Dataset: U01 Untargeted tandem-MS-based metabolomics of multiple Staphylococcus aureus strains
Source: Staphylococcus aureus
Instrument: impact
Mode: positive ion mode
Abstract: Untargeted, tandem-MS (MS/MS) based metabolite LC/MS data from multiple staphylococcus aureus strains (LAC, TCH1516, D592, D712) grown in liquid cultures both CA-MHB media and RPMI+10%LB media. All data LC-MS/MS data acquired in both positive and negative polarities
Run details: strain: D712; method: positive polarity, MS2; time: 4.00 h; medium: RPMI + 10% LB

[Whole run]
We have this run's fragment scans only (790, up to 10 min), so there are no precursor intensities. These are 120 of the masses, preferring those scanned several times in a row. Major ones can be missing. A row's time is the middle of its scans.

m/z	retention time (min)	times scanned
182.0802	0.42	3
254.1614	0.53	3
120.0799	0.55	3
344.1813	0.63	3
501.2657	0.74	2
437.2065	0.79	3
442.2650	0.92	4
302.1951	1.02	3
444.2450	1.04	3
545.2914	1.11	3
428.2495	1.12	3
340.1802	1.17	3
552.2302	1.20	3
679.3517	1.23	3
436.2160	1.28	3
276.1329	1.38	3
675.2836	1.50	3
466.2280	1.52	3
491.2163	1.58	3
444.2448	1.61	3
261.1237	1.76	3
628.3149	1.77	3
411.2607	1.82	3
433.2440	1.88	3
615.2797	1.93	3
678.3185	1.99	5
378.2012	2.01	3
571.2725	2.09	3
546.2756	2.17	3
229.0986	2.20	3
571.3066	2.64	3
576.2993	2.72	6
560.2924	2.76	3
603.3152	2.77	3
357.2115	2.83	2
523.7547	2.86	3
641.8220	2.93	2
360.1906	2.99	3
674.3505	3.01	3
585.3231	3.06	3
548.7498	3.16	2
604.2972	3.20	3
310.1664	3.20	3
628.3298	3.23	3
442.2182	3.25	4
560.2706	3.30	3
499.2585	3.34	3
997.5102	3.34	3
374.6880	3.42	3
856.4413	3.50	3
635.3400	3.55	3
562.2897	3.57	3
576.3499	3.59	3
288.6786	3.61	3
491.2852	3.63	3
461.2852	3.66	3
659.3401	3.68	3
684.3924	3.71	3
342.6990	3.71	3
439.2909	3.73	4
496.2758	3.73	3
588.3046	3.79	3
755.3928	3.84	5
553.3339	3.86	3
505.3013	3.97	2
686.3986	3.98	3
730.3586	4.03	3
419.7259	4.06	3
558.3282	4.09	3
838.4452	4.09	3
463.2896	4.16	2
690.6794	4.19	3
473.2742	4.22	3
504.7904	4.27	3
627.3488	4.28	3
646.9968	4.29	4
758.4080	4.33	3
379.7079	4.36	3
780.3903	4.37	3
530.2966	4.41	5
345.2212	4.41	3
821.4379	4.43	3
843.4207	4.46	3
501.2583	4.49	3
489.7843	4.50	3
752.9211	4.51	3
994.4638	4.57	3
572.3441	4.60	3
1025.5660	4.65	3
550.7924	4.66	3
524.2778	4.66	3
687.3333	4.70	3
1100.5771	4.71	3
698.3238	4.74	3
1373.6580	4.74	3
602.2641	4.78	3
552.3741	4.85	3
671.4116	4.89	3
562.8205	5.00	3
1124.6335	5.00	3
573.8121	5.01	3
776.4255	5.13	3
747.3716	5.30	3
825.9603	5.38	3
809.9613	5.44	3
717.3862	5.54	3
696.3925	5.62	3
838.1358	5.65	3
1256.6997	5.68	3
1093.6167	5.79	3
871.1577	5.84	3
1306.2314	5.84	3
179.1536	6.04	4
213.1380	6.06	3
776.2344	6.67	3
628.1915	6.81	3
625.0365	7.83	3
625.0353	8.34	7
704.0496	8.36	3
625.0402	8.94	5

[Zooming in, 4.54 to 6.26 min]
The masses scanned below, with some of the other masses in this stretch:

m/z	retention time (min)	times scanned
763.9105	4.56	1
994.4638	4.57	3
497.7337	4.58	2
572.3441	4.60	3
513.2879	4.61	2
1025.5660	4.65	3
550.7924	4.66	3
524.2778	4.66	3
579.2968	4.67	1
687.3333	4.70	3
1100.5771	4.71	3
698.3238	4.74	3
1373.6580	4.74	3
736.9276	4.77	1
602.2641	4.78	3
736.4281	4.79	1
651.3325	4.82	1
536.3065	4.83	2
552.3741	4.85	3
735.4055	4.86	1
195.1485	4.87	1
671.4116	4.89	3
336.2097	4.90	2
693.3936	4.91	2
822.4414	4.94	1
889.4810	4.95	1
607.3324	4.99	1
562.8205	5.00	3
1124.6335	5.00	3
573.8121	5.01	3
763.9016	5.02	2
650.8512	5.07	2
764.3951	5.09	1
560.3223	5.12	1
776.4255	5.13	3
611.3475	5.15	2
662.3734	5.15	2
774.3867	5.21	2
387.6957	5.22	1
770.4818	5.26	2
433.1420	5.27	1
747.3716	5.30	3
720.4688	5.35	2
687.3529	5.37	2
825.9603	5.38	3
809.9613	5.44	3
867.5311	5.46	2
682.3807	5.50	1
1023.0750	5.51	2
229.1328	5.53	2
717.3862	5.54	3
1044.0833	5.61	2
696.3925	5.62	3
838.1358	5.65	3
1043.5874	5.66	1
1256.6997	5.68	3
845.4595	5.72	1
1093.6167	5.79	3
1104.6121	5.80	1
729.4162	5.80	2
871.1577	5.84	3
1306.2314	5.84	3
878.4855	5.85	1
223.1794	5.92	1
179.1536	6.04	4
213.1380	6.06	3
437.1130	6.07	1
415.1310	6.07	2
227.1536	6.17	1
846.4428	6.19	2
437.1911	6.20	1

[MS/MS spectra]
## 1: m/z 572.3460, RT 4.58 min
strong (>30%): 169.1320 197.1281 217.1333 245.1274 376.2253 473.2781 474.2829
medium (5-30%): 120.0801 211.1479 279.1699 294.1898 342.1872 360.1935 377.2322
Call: Fragments: 376.2253 C25H30NO2+, 245.1274 C14H17N2O2+, 169.1320 C9H17N2O+. Tentatively CC(C)CC(NC(=O)C(Cc1ccccc1)NC(=O)C1CCCN1C(=O)C1CCCN1C(=O)C(N)C(C)C)C(=O)O or a related isomer (C30H45N5O6, [M+H]+). (p = 0.54)

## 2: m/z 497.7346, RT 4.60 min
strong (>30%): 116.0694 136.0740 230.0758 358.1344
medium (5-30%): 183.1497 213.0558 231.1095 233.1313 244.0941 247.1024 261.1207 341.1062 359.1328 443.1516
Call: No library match. Formula: undetermined. By mass alone: 116.0694 C5H10NO2+.

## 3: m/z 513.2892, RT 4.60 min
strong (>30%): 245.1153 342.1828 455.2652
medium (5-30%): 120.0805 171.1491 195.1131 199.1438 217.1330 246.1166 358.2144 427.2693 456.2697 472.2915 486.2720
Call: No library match. Formula: undetermined. By mass alone: 120.0805 C8H10N+.

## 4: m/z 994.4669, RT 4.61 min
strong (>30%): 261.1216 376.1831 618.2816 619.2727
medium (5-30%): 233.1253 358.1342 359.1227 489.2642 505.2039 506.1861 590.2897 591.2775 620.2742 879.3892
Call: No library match. Formula: undetermined.

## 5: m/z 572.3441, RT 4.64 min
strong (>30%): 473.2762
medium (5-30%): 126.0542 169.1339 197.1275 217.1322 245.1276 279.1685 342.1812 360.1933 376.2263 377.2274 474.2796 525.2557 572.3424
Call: Assigned ions: 245.1276 C14H17N2O2+, 197.1275 C10H17N2O2+, 169.1339 C9H17N2O+. Tentatively CC(C)CC(NC(=O)C(Cc1ccccc1)NC(=O)C1CCCN1C(=O)C1CCCN1C(=O)C(N)C(C)C)C(=O)O or a related isomer (C30H45N5O6, [M+H]+). (p = 0.56) Class: Polypeptides.

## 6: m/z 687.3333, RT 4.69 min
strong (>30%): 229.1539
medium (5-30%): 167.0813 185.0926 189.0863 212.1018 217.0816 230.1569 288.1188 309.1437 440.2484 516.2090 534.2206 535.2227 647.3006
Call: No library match. Formula: undetermined.

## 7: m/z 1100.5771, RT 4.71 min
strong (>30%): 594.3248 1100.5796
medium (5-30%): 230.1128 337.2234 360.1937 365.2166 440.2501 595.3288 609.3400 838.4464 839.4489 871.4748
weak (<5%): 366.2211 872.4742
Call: The ion is C55H78N11O13+. (p = 0.98)

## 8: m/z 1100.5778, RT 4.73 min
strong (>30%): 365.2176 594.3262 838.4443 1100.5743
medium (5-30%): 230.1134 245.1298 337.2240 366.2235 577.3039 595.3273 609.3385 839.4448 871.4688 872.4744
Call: The ion is C55H78N11O13+. (p = 0.98)

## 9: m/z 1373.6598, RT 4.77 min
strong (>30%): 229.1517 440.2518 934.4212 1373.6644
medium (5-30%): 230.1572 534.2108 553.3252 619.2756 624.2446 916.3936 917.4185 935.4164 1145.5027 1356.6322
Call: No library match. Formula: undetermined. Precursor loses NH3 to 1356.6322.

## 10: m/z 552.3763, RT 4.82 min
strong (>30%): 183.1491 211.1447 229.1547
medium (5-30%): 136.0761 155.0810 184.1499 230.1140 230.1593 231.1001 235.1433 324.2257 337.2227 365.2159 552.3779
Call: Fragments: 229.1547 C11H21N2O3+, 211.1447 C11H19N2O2+. Ion C28H50N5O6+, likely [M+H]+ of C28H49N5O6; structure open. (p = 0.90).
Ranked candidates for C28H49N5O6 [M+H]+: CC(C)CC(N)C(=O)N1CCCC1C(=O)NC(CC(C)C)C(=O)N1CCCC1C(=O)NC(CC(C)C)C(=O)O 11%; CCC(C)C(N)C(=O)N1CCCC1C(=O)NC(C(=O)N1CCCC1C(=O)NC(C(=O)O)C(C)CC)C(C)CC (in silico) 4%; something else 85%

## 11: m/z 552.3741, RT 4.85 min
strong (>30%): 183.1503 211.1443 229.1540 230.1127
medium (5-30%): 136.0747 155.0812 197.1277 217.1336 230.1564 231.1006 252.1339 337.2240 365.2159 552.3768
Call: Assigned product ions: 337.2240 C17H29N4O3+, 231.1006 C14H15O3+, 230.1127 C9H16N3O4+, 229.1540 C11H21N2O3+, 217.1336 C13H17N2O+, 211.1443 C11H19N2O2+. Ion C28H50N5O6+, likely [M+H]+ of C28H49N5O6; structure open. (p = 0.88).
Ranked candidates for C28H49N5O6 [M+H]+: CC(C)CC(N)C(=O)N1CCCC1C(=O)NC(CC(C)C)C(=O)N1CCCC1C(=O)NC(CC(C)C)C(=O)O 11%; CCC(C)C(N)C(=O)N1CCCC1C(=O)NC(C(=O)N1CCCC1C(=O)NC(C(=O)O)C(C)CC)C(C)CC (in silico) 4%; something else 85%

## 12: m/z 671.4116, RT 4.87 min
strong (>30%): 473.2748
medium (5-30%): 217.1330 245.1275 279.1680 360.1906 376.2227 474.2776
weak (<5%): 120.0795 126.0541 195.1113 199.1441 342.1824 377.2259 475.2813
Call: Peaks explained: 473.2748 C25H37N4O5+, 279.1680 C15H23N2O3+, 245.1275 C14H17N2O2+, 217.1330 C13H17N2O+. Tentatively CC(C)CC(NC(=O)C(Cc1ccccc1)NC(=O)C1CCCN1C(=O)C1CCCN1C(=O)C(NC(=O)C(N)C(C)C)C(C)C)C(=O)O or a related isomer (C35H54N6O7, [M+H]+). (p = 0.58)

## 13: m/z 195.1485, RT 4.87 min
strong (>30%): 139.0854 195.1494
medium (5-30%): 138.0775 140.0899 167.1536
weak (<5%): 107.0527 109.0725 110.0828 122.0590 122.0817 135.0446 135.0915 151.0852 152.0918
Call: Assigned ions: 167.1536 C10H19N2+, 151.0852 C8H11N2O+, 139.0854 C7H11N2O+. The ion is C11H19N2O+. (p = 1.00) Class: Diazines.

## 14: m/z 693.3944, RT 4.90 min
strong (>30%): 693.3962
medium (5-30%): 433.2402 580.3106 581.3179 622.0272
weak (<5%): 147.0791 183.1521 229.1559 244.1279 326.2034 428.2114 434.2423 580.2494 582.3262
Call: Appears at about the same time as scan 12, and together they fit one molecule, C35H54N6O7, as [M+H]+ there and [M+Na]+ here. Tentatively CC(C)CC(NC(=O)C(Cc1ccccc1)NC(=O)C1CCCN1C(=O)C1CCCN1C(=O)C(NC(=O)C(N)C(C)C)C(C)C)C(=O)O or a related isomer (C35H54N6O7, [M+Na]+). Another ion of the same compound would help confirm this. (p = 0.53)

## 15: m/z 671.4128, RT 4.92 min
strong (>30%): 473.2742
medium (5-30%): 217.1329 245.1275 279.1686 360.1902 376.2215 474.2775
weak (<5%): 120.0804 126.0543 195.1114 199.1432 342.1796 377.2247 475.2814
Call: Fragments: 473.2742 C25H37N4O5+, 376.2215 C20H30N3O4+, 245.1275 C14H17N2O2+. Tentatively CC(C)CC(NC(=O)C(Cc1ccccc1)NC(=O)C1CCCN1C(=O)C1CCCN1C(=O)C(NC(=O)C(N)C(C)C)C(C)C)C(=O)O or a related isomer (C35H54N6O7, [M+H]+). (p = 0.58)

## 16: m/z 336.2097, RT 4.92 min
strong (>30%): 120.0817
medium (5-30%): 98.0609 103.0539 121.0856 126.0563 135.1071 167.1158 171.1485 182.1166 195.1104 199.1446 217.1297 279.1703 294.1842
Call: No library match. Formula: undetermined. By mass alone: 103.0539 C8H7+, 98.0609 C5H8NO+.

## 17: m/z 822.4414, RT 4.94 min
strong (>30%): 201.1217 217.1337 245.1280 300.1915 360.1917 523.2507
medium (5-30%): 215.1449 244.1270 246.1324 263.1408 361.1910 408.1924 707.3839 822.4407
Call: Assigned ions: 245.1280 C14H17N2O2+, 217.1337 C13H17N2O+, 201.1217 C9H17N2O3+. Ion C42H60N7O10+, likely [M+H]+ of C42H59N7O10; structure open. (p = 0.92). Class: Carboxylic acids and derivatives.
Ranked candidates for C42H59N7O10 [M+H]+: CC(C)CC(NC(=O)C(N)CO)C(=O)NC(C(=O)NC(Cc1ccc(O)cc1)C(=O)N1CCCC1C(=O)NC(Cc1ccccc1)C(=O)N1CCCC1C(=O)O)C(C)C (in silico) 8%; CCC(C)C(NC(=O)C(N)CO)C(=O)NC(C(=O)NC(Cc1ccc(O)cc1)C(=O)N1CCCC1C(=O)NC(Cc1ccccc1)C(=O)N1CCCC1C(=O)O)C(C)C (in silico) 3%; something else 89%

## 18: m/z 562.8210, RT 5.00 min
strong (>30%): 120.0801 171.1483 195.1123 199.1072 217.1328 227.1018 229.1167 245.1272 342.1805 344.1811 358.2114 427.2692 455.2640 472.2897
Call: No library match. Formula: undetermined. By mass alone: 120.0801 C8H10N+.

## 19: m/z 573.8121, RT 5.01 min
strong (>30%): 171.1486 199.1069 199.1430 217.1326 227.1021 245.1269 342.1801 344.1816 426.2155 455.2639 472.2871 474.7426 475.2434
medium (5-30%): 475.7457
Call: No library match. Formula: undetermined.

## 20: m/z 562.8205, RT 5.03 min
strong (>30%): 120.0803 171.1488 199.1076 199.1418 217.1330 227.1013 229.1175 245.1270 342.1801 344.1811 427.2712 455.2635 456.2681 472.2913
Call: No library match. Formula: undetermined. By mass alone: 120.0803 C8H10N+.

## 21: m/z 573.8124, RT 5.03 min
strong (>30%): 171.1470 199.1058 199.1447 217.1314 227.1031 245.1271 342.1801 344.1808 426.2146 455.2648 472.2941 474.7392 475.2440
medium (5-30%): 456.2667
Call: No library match. Formula: undetermined.

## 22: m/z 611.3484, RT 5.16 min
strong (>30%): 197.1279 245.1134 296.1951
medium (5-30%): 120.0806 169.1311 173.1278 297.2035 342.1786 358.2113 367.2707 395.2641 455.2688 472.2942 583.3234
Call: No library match. Formula: undetermined. By mass alone: 120.0806 C8H10N+.

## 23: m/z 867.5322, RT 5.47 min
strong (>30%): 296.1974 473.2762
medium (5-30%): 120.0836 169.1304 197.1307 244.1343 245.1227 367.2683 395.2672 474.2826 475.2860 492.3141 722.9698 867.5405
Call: Ion C45H71N8O9+, likely [M+H]+ of C45H70N8O9; structure open. This scan alone may not settle the call. (p = 0.73)

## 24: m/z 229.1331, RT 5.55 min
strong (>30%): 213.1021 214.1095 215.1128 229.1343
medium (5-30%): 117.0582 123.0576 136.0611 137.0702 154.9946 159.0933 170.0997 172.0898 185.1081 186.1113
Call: Ion formula probably C14H17N2O+. This scan alone may not settle the call. (p = 0.79).
Ranked candidates for C14H16N2O [M+H]+: 7-methoxy-1,2,3,4-tetrahydroacridin-9-amine, COc1ccc2nc3c(c(N)c2c1)CCCC3 7%; 1-ethyl-6-methoxy-3H,4H,9H-pyrido[3,4-b]indole, CCC1=NCCc2c1[nH]c1ccc(OC)cc21 3%; something else 90%

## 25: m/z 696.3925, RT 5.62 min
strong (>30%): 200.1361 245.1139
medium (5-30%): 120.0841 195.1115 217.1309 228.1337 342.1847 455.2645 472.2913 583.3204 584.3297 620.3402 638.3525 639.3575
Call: Ion formula probably C36H58NO12+. The call may need more than this one scan. (p = 0.56)

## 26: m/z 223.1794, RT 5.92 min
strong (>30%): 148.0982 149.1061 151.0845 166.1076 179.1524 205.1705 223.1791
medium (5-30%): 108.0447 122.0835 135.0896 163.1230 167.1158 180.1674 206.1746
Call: Ion formula probably C13H23N2O+. This scan alone may not settle the call. (p = 0.80)

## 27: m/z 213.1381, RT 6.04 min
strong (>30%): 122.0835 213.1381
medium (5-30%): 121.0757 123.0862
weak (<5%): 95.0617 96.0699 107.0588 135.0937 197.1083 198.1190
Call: Ion C14H17N2+, likely [M+H]+ of C14H16N2; structure open. (p = 1.00).
Ranked candidates for C14H16N2 [M+H]+: 3,5-dimethyl-2-(2-phenylethyl)pyrazine, Cc1cnc(CCc2ccccc2)c(C)n1 9%; 2,5-dimethyl-3-(2-phenylethyl)pyrazine, Cc1cnc(C)c(CCc2ccccc2)n1 (in silico) 3%; something else 88%

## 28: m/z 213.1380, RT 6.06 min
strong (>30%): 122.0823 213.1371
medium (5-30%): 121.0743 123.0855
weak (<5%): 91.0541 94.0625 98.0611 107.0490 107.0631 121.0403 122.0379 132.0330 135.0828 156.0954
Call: Ion formula probably C14H17N2+. The call may need more than this one scan. (p = 0.65)

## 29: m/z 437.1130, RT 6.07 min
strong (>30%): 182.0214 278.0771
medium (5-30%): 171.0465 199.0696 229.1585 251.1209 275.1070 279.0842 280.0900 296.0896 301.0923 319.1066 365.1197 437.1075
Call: [M+Na]+ of C21H22N2O5S; best candidate, uncertain: nafcillin, CCOc1ccc2ccccc2c1C(O)=NC1C(=O)N2C1SC(C)(C)C2C(=O)O. (p = 0.58).
Ranked candidates for C21H22N2O5S [M+Na]+: nafcillin, CCOc1ccc2ccccc2c1C(O)=NC1C(=O)N2C1SC(C)(C)C2C(=O)O 58%; CCOc1ccc2ccccc2c1NC(=O)C1C(=O)N2C1SC(C)(C)C2C(=O)O 19%; something else 23%

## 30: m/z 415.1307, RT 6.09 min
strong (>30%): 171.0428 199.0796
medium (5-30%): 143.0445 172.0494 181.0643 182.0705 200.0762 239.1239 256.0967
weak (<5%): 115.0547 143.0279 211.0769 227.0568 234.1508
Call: Comes out with scan 29, and together they fit one molecule, C21H22N2O5S, as [M+Na]+ there and [M+H]+ here. [M+H]+ of C21H22N2O5S: nafcillin, CCOc1ccc2ccccc2c1C(O)=NC1C(=O)N2C1SC(C)(C)C2C(=O)O.

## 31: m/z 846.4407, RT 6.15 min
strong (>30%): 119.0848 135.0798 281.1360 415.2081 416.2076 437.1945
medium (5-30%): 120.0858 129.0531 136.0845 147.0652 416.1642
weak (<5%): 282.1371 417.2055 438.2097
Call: Ion formula probably C48H64NO12+. Another ion of the same compound would help confirm this. (p = 0.56)

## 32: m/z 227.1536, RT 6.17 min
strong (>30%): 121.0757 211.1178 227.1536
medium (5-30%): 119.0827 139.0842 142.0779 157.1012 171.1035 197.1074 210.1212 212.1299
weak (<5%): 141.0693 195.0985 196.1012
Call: Ion C15H19N2+, likely [M+H]+ of C15H18N2; structure open. This scan alone may not settle the call. (p = 0.76)

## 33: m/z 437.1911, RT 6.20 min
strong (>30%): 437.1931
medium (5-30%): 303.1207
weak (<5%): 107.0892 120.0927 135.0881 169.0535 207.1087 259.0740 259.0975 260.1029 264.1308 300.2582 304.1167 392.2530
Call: Ion C24H30NaO6+, likely [M+Na]+ of C24H30O6; structure open. This scan alone may not settle the call. (p = 0.91).
Ranked candidates for C24H30O6 [M+Na]+: Dimethyldibenzylidene sorbitol, Cc1ccc(C2OC3COC(c4ccc(C)c(C)c4)OC3C(C(O)CO)O2)cc1C 21%; CCc1ccc(C2OC3COC(c4ccc(CC)cc4)OC3C(C(O)CO)O2)cc1 5%; Cc1ccc(C2OC3COC(c4ccc(C)cc4C)OC3C(C(O)CO)O2)c(C)c1 4%; Cc1ccc(C2OCC(C3OC(c4ccc(C)c(C)c4)OC3C(O)CO)O2)cc1C 4%; something else 66%

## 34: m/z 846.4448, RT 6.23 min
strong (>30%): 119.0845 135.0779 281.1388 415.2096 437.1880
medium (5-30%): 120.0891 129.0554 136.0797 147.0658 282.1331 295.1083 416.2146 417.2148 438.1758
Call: Comes out with scan 33, and the two masses fit one molecule, C24H30O6, as [M+Na]+ there and [2M+NH4]+ here. So this ion is probably C48H64NO12+.

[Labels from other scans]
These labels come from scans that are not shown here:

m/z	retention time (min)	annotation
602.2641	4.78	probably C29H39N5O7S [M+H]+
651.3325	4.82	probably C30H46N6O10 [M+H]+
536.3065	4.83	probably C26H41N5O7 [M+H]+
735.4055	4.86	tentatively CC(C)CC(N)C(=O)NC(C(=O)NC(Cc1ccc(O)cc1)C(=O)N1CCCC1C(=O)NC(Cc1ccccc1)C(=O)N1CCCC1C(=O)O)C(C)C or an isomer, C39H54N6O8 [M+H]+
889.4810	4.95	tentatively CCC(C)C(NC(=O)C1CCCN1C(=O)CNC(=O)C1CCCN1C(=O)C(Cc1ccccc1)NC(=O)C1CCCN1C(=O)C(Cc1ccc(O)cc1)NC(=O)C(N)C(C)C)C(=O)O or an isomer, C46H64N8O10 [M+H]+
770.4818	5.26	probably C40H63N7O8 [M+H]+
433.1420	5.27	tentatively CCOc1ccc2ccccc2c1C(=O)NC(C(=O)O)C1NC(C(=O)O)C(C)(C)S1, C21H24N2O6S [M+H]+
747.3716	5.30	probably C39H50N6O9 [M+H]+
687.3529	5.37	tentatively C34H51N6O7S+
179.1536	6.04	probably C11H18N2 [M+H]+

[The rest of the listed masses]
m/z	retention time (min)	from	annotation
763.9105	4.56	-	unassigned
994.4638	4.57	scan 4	unassigned
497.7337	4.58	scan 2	unassigned
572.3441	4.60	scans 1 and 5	tentatively CC(C)CC(NC(=O)C(Cc1ccccc1)NC(=O)C1CCCN1C(=O)C1CCCN1C(=O)C(N)C(C)C)C(=O)O or an isomer, C30H45N5O6 [M+H]+
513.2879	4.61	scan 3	unassigned
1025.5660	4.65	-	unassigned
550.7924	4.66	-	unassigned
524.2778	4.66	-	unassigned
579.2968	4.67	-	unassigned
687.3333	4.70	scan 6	unassigned
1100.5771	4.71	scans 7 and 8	C55H78N11O13+
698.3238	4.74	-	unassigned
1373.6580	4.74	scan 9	unassigned
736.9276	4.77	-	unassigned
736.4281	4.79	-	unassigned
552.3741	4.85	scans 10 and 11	probably C28H49N5O6 [M+H]+
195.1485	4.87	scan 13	C11H19N2O+
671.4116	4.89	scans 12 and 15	tentatively CC(C)CC(NC(=O)C(Cc1ccccc1)NC(=O)C1CCCN1C(=O)C1CCCN1C(=O)C(NC(=O)C(N)C(C)C)C(C)C)C(=O)O or an isomer, C35H54N6O7 [M+H]+
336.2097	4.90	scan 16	unassigned
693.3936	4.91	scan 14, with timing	probably [M+Na]+ of the molecule that gives 671.4116 (C35H54N6O7)
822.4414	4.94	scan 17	probably C42H59N7O10 [M+H]+
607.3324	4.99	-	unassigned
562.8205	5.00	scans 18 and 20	unassigned
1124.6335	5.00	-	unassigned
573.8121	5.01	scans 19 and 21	unassigned
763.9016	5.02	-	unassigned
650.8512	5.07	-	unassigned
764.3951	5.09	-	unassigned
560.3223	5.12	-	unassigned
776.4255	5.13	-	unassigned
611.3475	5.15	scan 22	unassigned
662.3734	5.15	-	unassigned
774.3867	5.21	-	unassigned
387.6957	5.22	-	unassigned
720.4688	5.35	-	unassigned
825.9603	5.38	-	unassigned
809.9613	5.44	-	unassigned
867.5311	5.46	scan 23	probably C45H70N8O9 [M+H]+
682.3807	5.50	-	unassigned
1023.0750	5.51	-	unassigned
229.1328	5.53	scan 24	tentatively C14H17N2O+
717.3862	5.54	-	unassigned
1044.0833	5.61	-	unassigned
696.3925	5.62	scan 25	tentatively C36H58NO12+
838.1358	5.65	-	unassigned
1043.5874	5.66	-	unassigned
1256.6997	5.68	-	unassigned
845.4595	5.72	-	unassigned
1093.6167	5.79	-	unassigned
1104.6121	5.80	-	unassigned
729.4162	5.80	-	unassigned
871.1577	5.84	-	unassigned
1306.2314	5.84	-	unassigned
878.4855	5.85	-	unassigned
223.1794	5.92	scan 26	tentatively C13H23N2O+
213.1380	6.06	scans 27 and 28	probably C14H16N2 [M+H]+
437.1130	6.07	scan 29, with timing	probably [M+Na]+ of the molecule that gives 415.1310 (likely nafcillin)
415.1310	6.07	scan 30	likely nafcillin, C21H22N2O5S [M+H]+
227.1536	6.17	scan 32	probably C15H18N2 [M+H]+
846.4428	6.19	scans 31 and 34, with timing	probably [2M+NH4]+ of the molecule that gives 437.1911 (C24H30O6)
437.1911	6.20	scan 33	probably C24H30O6 [M+Na]+

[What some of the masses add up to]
- At 4.89 min, 2 masses probably come from one molecule, tentatively CC(C)CC(NC(=O)C(Cc1ccccc1)NC(=O)C1CCCN1C(=O)C1CCCN1C(=O)C(NC(=O)C(N)C(C)C)C(C)C)C(=O)O or an isomer (C35H54N6O7): 671.4116 [M+H]+ and 693.3936 [M+Na]+.
- At 6.07 min, 2 masses probably come from one molecule, likely nafcillin (C21H22N2O5S): 415.1310 [M+H]+ and 437.1130 [M+Na]+.
- At 6.20 min, 2 masses probably come from one molecule, C24H30O6: 437.1911 [M+Na]+ and 846.4428 [2M+NH4]+.